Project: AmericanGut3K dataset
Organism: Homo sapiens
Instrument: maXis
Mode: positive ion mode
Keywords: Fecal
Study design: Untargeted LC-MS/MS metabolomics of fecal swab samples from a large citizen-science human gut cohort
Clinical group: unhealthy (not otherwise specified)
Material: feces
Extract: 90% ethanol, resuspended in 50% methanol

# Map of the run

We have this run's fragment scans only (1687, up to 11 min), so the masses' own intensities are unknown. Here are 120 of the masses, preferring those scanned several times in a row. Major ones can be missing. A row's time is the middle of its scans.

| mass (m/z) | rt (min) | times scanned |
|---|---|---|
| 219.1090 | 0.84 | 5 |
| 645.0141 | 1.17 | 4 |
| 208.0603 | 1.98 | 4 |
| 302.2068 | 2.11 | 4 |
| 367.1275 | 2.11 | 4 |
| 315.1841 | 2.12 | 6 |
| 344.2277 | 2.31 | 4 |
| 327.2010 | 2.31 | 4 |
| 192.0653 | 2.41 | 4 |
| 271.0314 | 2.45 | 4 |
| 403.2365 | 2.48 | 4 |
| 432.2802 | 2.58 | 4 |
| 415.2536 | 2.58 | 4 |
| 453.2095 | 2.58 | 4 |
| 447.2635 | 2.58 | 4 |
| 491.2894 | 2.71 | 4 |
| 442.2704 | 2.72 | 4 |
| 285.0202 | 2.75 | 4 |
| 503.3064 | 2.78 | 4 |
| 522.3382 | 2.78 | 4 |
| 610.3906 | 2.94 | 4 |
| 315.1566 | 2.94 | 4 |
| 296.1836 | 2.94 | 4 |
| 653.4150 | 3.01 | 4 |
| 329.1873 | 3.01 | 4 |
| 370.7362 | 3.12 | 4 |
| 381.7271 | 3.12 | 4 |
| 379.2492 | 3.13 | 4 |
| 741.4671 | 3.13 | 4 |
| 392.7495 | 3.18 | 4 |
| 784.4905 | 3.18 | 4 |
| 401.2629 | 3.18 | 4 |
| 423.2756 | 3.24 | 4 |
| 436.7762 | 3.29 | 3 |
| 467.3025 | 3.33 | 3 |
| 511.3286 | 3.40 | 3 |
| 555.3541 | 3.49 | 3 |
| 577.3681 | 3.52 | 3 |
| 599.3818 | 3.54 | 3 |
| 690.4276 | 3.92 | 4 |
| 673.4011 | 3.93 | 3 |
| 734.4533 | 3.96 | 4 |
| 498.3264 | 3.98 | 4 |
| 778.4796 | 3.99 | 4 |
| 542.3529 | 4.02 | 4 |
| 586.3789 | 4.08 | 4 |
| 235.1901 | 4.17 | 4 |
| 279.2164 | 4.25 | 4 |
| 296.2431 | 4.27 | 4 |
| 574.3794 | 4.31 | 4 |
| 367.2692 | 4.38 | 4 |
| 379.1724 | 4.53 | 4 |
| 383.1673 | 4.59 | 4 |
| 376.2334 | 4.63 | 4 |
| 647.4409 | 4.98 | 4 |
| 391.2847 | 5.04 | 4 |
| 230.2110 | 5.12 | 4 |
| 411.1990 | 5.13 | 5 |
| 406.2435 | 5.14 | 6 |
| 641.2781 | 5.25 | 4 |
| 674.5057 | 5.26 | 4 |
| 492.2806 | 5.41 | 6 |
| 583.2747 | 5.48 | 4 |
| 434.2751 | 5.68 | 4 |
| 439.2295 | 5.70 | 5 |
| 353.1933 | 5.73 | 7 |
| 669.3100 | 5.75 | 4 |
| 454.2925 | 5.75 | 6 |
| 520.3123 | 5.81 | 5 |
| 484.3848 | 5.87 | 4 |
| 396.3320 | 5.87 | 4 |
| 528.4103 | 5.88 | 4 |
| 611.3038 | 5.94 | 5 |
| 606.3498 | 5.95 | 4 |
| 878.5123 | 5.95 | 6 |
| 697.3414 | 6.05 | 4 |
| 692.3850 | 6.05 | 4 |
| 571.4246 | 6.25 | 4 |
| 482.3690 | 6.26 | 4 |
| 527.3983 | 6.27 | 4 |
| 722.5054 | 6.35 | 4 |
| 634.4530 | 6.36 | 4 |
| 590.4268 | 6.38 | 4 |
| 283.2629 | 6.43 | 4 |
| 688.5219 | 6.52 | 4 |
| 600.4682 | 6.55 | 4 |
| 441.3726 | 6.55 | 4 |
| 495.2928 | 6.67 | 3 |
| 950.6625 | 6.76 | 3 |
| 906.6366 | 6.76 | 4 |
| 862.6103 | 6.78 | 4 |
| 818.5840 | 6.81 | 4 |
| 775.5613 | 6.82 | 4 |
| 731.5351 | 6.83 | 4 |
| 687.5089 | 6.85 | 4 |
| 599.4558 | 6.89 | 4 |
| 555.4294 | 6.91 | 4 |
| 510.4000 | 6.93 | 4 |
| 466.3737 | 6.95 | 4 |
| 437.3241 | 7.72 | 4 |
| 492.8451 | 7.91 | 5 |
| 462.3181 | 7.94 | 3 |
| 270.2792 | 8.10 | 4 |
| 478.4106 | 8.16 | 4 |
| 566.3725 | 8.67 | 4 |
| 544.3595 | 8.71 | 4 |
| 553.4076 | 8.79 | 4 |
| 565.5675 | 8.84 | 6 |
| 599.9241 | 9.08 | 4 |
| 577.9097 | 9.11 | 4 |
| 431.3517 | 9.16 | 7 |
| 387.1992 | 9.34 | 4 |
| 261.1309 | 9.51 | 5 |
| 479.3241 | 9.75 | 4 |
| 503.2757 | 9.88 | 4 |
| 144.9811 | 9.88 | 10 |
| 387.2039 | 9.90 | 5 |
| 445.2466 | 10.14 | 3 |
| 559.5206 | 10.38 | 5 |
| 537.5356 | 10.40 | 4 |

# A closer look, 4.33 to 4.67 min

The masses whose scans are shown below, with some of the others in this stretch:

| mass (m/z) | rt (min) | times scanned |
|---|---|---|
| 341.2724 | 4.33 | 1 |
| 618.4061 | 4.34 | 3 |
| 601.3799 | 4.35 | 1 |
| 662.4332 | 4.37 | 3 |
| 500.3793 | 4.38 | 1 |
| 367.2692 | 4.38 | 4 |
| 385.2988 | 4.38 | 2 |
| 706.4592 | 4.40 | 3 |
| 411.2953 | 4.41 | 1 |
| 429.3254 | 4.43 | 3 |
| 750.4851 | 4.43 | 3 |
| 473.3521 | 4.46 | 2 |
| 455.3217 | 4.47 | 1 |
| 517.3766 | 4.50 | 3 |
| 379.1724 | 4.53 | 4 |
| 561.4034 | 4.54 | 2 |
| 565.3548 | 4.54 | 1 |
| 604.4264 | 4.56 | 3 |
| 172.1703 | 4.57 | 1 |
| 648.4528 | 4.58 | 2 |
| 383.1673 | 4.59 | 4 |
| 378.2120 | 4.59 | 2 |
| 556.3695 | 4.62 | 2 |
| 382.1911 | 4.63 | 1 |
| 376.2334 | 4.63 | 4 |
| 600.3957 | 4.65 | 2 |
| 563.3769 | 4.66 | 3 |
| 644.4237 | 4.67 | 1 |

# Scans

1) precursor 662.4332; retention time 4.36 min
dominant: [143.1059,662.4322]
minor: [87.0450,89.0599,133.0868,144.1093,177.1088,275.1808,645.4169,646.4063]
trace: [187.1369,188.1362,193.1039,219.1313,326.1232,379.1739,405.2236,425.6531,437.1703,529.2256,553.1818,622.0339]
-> Composition C30H64NO14+; not identified further. Estimated probability 0.94.
Fragment ions: 89.0599 C4H9O2+ | 143.1059 C8H15O2+ | 662.4322 C30H64NO14+ precursor

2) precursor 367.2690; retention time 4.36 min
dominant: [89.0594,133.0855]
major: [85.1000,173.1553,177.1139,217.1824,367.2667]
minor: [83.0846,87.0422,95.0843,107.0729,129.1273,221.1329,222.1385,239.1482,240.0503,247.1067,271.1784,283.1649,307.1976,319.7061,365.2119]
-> Likely formula C18H38O7 ([M+H]+, ion C18H39O7+). Estimated probability 0.84. Class: Organooxygen compounds.
Fragment ions: 83.0846 C6H11+ | 85.1000 C6H13+ | 89.0594 C4H9O2+ | 95.0843 C7H11+ | 129.1273 C8H17O+ | 239.1482 C10H23O6+ | 367.2667 C18H39O7+ precursor
Structure candidates for C18H38O7 [M+H]+, most likely first: CCC(C)CCOCCOCCOCCOCCOCCOCCO, p=0.05 | CCC(CC)COCCOCCOCCOCCOCCOCCO, p=0.05 | OCCCCCCCCOCCOCCOCCOCCOCCO, p=0.04 | something else, p=0.86

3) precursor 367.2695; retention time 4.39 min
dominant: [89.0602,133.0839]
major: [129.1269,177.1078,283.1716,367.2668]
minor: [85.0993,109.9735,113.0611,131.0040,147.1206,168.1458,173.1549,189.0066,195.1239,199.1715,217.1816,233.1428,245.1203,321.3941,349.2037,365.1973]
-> Composition C18H39O7+; not identified further. A better scan would help confirm this.

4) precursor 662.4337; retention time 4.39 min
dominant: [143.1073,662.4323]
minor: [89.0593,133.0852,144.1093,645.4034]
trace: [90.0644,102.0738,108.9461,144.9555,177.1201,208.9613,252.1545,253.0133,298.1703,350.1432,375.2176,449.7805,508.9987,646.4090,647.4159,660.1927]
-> Best ion formula, uncertain: C30H64NO14+. Estimated probability 0.84.
Fragment ions: 89.0593 C4H9O2+ | 143.1073 C8H15O2+ | 350.1432 C14H24NO9+ | 645.4034 C30H61O14+ loss of NH3 | 662.4323 C30H64NO14+ precursor

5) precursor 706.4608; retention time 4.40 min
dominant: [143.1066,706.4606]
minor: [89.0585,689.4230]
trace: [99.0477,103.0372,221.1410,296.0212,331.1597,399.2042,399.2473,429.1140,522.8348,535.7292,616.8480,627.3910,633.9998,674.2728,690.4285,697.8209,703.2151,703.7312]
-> Best ion formula, uncertain: C32H68NO15+. A better scan would help confirm this. Estimated probability 0.81.
Fragment ions: 89.0585 C4H9O2+ | 143.1066 C8H15O2+ | 627.3910 C30H59O13+ | 690.4285 C31H64NO15+ loss of CH4 | 706.4606 C32H68NO15+ precursor

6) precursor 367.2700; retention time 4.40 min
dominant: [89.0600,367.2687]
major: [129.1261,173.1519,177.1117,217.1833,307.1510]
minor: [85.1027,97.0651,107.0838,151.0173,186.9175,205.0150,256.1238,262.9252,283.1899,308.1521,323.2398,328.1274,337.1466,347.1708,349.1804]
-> Best ion formula, uncertain: C18H39O7+.

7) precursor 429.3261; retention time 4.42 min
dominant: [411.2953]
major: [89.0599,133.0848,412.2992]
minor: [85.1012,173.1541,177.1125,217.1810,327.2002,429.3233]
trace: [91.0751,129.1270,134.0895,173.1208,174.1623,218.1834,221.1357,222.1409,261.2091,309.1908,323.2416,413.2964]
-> Fragments with one fitting formula: 173.1541 C10H21O2+, 89.0599 C4H9O2+, 85.1012 C6H13+. Commonly read as 89.0599 (polyethylene glycol unit), though other structures fit.

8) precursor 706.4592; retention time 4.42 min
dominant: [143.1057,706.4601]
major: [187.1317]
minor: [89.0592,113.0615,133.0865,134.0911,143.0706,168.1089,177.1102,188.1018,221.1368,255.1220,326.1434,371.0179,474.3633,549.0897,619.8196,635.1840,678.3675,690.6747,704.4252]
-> Best ion formula, uncertain: C32H68NO15+. A better scan would help confirm this. Estimated probability 0.81.
Fragment ions: 89.0592 C4H9O2+ | 143.0706 C7H11O3+ | 143.1057 C8H15O2+ | 187.1317 C10H19O3+ | 221.1368 C10H21O5+ | 255.1220 C13H19O5+ | 326.1434 C12H24NO9+ | 706.4601 C32H68NO15+ precursor

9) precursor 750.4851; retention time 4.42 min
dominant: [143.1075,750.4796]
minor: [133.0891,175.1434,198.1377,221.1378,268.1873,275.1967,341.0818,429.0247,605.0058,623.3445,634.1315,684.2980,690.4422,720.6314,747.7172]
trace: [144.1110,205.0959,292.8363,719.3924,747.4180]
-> Best ion formula, uncertain: C34H72NO16+. A better scan would help confirm this.

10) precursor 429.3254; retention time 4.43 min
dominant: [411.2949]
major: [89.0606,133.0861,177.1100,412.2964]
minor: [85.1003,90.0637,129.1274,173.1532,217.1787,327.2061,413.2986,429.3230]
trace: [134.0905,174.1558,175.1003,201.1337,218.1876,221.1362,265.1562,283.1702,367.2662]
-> Fragments with one fitting formula: 129.1274 C8H17O+, 85.1003 C6H13+.

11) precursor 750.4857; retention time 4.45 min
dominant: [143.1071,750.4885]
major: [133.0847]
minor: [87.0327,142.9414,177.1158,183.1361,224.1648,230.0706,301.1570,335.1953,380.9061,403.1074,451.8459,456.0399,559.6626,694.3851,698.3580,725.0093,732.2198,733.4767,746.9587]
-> Likely formula C34H68O16 ([M+NH4]+, ion C34H72NO16+). A better scan would help confirm this. Estimated probability 0.82.
Fragment ions: 143.1071 C8H15O2+ | 224.1648 C13H22NO2+ | 301.1570 C22H21O+ | 403.1074 C13H23O14+ | 750.4885 C34H72NO16+ precursor
Structure candidates for C34H68O16 [M+NH4]+, most likely first: CCCCCC(=O)OCCOCCOCCOCCOCCOCCOCCOCCOCCOCCOCCOCCOCCOCCO (in silico), p=0.16 | something else, p=0.84

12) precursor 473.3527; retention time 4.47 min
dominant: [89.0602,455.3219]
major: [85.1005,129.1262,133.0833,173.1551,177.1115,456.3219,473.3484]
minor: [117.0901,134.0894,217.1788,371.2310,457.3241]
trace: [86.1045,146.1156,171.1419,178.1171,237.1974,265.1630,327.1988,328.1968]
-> Fragments with one fitting formula: 89.0602 C4H9O2+, 85.1005 C6H13+. Commonly read as 89.0602 (polyethylene glycol unit), though other structures fit.

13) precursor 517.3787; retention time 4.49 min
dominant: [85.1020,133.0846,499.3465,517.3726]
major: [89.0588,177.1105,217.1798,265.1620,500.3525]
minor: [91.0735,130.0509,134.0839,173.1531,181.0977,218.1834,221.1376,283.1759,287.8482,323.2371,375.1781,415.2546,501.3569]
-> Fragments with one fitting formula: 89.0588 C4H9O2+, 85.1020 C6H13+. Commonly read as 89.0588 (polyethylene glycol unit), though other structures fit.

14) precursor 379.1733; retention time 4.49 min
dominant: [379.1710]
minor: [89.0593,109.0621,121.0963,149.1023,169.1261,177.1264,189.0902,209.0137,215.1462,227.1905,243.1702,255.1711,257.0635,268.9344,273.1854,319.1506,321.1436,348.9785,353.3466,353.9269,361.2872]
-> Best ion formula, uncertain: C18H28NaO7+. A better scan would help confirm this.

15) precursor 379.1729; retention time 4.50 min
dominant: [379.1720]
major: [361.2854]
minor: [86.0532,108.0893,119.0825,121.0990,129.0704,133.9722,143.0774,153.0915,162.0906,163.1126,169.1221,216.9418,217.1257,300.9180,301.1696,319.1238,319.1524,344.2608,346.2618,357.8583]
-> Best ion formula, uncertain: C20H27O7+. A better scan would help confirm this. Much of the strong signal is not assigned to this ion.

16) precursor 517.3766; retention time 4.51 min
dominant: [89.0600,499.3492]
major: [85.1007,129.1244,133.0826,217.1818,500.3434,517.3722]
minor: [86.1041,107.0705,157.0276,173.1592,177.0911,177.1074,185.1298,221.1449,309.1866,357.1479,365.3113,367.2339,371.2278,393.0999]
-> Fragments with one fitting formula: 107.0705 C4H11O3+, 89.0600 C4H9O2+, 85.1007 C6H13+. Commonly read as 89.0600 (polyethylene glycol unit), though other structures fit.

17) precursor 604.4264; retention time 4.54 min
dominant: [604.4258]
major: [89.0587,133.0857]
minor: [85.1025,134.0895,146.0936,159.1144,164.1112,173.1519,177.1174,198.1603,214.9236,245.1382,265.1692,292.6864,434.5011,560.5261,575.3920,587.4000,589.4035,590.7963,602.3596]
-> Best ion formula, uncertain: C28H62NO12+.

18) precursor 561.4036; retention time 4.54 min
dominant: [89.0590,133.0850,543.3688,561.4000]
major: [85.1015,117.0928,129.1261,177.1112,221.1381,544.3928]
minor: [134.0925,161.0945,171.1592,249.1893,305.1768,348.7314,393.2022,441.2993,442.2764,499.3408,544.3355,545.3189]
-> Fragments with one fitting formula: 171.1592 C8H19N4+, 89.0590 C4H9O2+, 85.1015 C6H13+. Commonly read as 89.0590 (polyethylene glycol unit), though other structures fit.

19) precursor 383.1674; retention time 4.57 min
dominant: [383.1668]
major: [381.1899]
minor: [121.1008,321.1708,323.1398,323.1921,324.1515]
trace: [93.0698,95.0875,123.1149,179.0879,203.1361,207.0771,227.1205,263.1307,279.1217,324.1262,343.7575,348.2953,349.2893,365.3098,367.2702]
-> Best ion formula, uncertain: C17H28NaO8+. A better scan would help confirm this.

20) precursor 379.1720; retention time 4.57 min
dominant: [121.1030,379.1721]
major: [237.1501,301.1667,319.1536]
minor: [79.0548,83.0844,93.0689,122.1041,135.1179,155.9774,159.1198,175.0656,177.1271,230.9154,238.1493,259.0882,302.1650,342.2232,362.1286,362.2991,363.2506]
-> Composition C18H28NaO7+; not identified further. A better scan would help confirm this.

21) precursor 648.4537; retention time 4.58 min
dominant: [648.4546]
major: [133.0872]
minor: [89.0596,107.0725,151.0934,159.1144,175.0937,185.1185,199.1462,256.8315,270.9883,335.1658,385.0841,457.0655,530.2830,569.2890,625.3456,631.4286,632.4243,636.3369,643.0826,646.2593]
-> Neutral losses: NH3 to 631.4286. Fragments with one fitting formula: 89.0596 C4H9O2+. Commonly read as 89.0596 (polyethylene glycol unit), though other structures fit.

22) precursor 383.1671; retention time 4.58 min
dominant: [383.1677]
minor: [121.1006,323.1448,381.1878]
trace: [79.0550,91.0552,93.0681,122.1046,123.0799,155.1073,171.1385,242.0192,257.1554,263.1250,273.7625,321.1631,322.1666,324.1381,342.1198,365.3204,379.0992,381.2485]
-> Best ion formula, uncertain: C17H28NaO8+.

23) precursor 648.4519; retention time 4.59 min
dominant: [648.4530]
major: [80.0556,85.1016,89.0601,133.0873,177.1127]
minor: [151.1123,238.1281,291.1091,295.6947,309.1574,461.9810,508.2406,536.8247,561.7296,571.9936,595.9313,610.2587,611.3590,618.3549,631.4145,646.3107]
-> Fragments with one fitting formula: 151.1123 C10H15O+, 89.0601 C4H9O2+, 85.1016 C6H13+. Commonly read as 89.0601 (polyethylene glycol unit), though other structures fit.

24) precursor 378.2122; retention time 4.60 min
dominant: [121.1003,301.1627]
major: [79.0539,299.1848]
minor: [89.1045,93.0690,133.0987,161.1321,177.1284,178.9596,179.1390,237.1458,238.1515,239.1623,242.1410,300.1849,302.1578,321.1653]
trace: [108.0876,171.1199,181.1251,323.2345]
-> Likely formula C17H28O8 ([M+NH4]+, ion C17H32NO8+). Estimated probability 0.92. Class: Carboxylic acids and derivatives.
Fragment ions: 79.0539 C6H7+ | 93.0690 C7H9+ | 121.1003 C9H13+ | 161.1321 C12H17+ | 239.1623 C14H23O3+ | 299.1848 C16H27O5+ loss of CH5NO3 | 301.1627 C15H25O6+ loss of C2H7NO2 | 302.1578 C14H24NO6+ loss of C3H8O2
Structure candidates for C17H28O8 [M+NH4]+, most likely first: [5-acetyloxy-3,3-bis(2-acetyloxyethyl)pentyl] acetate, CC(=O)OCCC(CCOC(C)=O)(CCOC(C)=O)CCOC(C)=O, p=0.14 | 4,6,8-triacetyloxynonan-2-yl acetate, CC(=O)OC(C)CC(CC(CC(C)OC(C)=O)OC(C)=O)OC(C)=O, p=0.11 | [(2R,3R,4R,5S)-3,4,5-triacetyloxynonan-2-yl] acetate, CCCCC(OC(C)=O)C(OC(C)=O)C(OC(C)=O)C(C)OC(C)=O, p=0.06 | CC(=O)OCC(CCCCCC(COC(C)=O)OC(C)=O)OC(C)=O (in silico), p=0.03 | something else, p=0.66

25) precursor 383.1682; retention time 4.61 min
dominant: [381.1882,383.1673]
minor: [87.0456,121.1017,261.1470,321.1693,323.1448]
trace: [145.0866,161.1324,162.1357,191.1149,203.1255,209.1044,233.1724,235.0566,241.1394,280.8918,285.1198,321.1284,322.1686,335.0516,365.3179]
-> Appears at about the same time as scan 24, and the two masses fit one molecule, C17H28O8, as [M+NH4]+ there and [M+Na]+ here. That would make the ion C17H28NaO8+.

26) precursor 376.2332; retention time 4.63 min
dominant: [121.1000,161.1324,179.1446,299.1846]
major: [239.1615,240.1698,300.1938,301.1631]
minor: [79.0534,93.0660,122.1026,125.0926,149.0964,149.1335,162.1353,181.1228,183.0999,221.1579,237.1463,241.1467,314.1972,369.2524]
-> Likely formula C18H30O7 ([M+NH4]+, ion C18H34NO7+). Estimated probability 0.95.
Fragment ions: 79.0534 C6H7+ | 121.1000 C9H13+ | 149.0964 C10H13O+ | 161.1324 C12H17+ | 181.1228 C11H17O2+ | 299.1846 C16H27O5+ loss of C2H7NO2 | 301.1631 C15H25O6+ loss of C3H9NO | 314.1972 C16H28NO5+ loss of C2H6O2

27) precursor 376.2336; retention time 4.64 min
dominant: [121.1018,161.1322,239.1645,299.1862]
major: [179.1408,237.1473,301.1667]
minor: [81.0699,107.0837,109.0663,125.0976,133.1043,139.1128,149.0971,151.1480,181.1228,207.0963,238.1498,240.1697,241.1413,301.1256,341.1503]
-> Likely formula C18H30O7 ([M+NH4]+, ion C18H34NO7+). Estimated probability 0.94.
Fragment ions: 81.0699 C6H9+ | 121.1018 C9H13+ | 151.1480 C11H19+ | 161.1322 C12H17+ | 181.1228 C11H17O2+ | 239.1645 C14H23O3+ | 299.1862 C16H27O5+ loss of C2H7NO2

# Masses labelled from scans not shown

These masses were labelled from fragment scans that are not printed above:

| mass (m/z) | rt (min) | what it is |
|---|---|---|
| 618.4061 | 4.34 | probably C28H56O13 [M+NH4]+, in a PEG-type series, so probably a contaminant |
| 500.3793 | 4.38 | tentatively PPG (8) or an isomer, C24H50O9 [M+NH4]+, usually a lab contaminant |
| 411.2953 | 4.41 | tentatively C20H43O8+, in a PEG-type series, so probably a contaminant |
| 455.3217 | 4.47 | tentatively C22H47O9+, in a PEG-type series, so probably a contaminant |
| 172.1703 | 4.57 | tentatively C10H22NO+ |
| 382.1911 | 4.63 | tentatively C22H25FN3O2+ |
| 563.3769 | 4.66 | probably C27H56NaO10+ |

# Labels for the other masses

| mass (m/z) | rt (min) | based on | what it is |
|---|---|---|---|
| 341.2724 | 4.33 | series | likely a PEG-type polymer or detergent, one of a series 44.026 Da apart in neutral mass |
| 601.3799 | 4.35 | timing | probably [M+H]+ of the molecule that gives 618.4061 (C28H56O13), in a PEG-type series, so probably a contaminant |
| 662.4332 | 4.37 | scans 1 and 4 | C30H64NO14+, in a PEG-type series, so probably a contaminant |
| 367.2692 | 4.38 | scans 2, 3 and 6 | probably C18H38O7 [M+H]+, in a PEG-type series, so probably a contaminant |
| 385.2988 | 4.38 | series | likely a PEG-type polymer or detergent, one of a series 44.026 Da apart in neutral mass |
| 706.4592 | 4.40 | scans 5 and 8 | tentatively C32H68NO15+, in a PEG-type series, so probably a contaminant |
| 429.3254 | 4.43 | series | likely a PEG-type polymer or detergent, one of a series 44.026 Da apart in neutral mass |
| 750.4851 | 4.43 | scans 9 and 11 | probably C34H68O16 [M+NH4]+, in a PEG-type series, so probably a contaminant |
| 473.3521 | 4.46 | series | likely a PEG-type polymer or detergent, one of a series 44.026 Da apart in neutral mass |
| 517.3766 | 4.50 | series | likely a PEG-type polymer or detergent, one of a series 44.026 Da apart in neutral mass |
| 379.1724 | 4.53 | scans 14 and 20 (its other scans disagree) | tentatively C18H28NaO7+ |
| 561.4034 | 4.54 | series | likely a PEG-type polymer or detergent, one of a series 44.026 Da apart in neutral mass |
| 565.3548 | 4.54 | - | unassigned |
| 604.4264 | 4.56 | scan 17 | tentatively C28H62NO12+ |
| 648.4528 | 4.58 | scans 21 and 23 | unassigned |
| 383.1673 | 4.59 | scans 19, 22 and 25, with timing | probably [M+Na]+ of the molecule that gives 378.2120 (C17H28O8) |
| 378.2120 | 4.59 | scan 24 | probably C17H28O8 [M+NH4]+ |
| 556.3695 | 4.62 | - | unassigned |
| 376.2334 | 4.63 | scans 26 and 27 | probably C18H30O7 [M+NH4]+ |
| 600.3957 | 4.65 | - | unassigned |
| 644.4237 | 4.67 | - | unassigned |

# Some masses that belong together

- At 4.34 min, 2 masses probably come from one molecule, C28H56O13, in a PEG-type series, so probably a contaminant: 618.4061 [M+NH4]+ and 601.3799 [M+H]+.
- At 4.59 min, 2 masses probably come from one molecule, C17H28O8: 378.2120 [M+NH4]+ and 383.1673 [M+Na]+.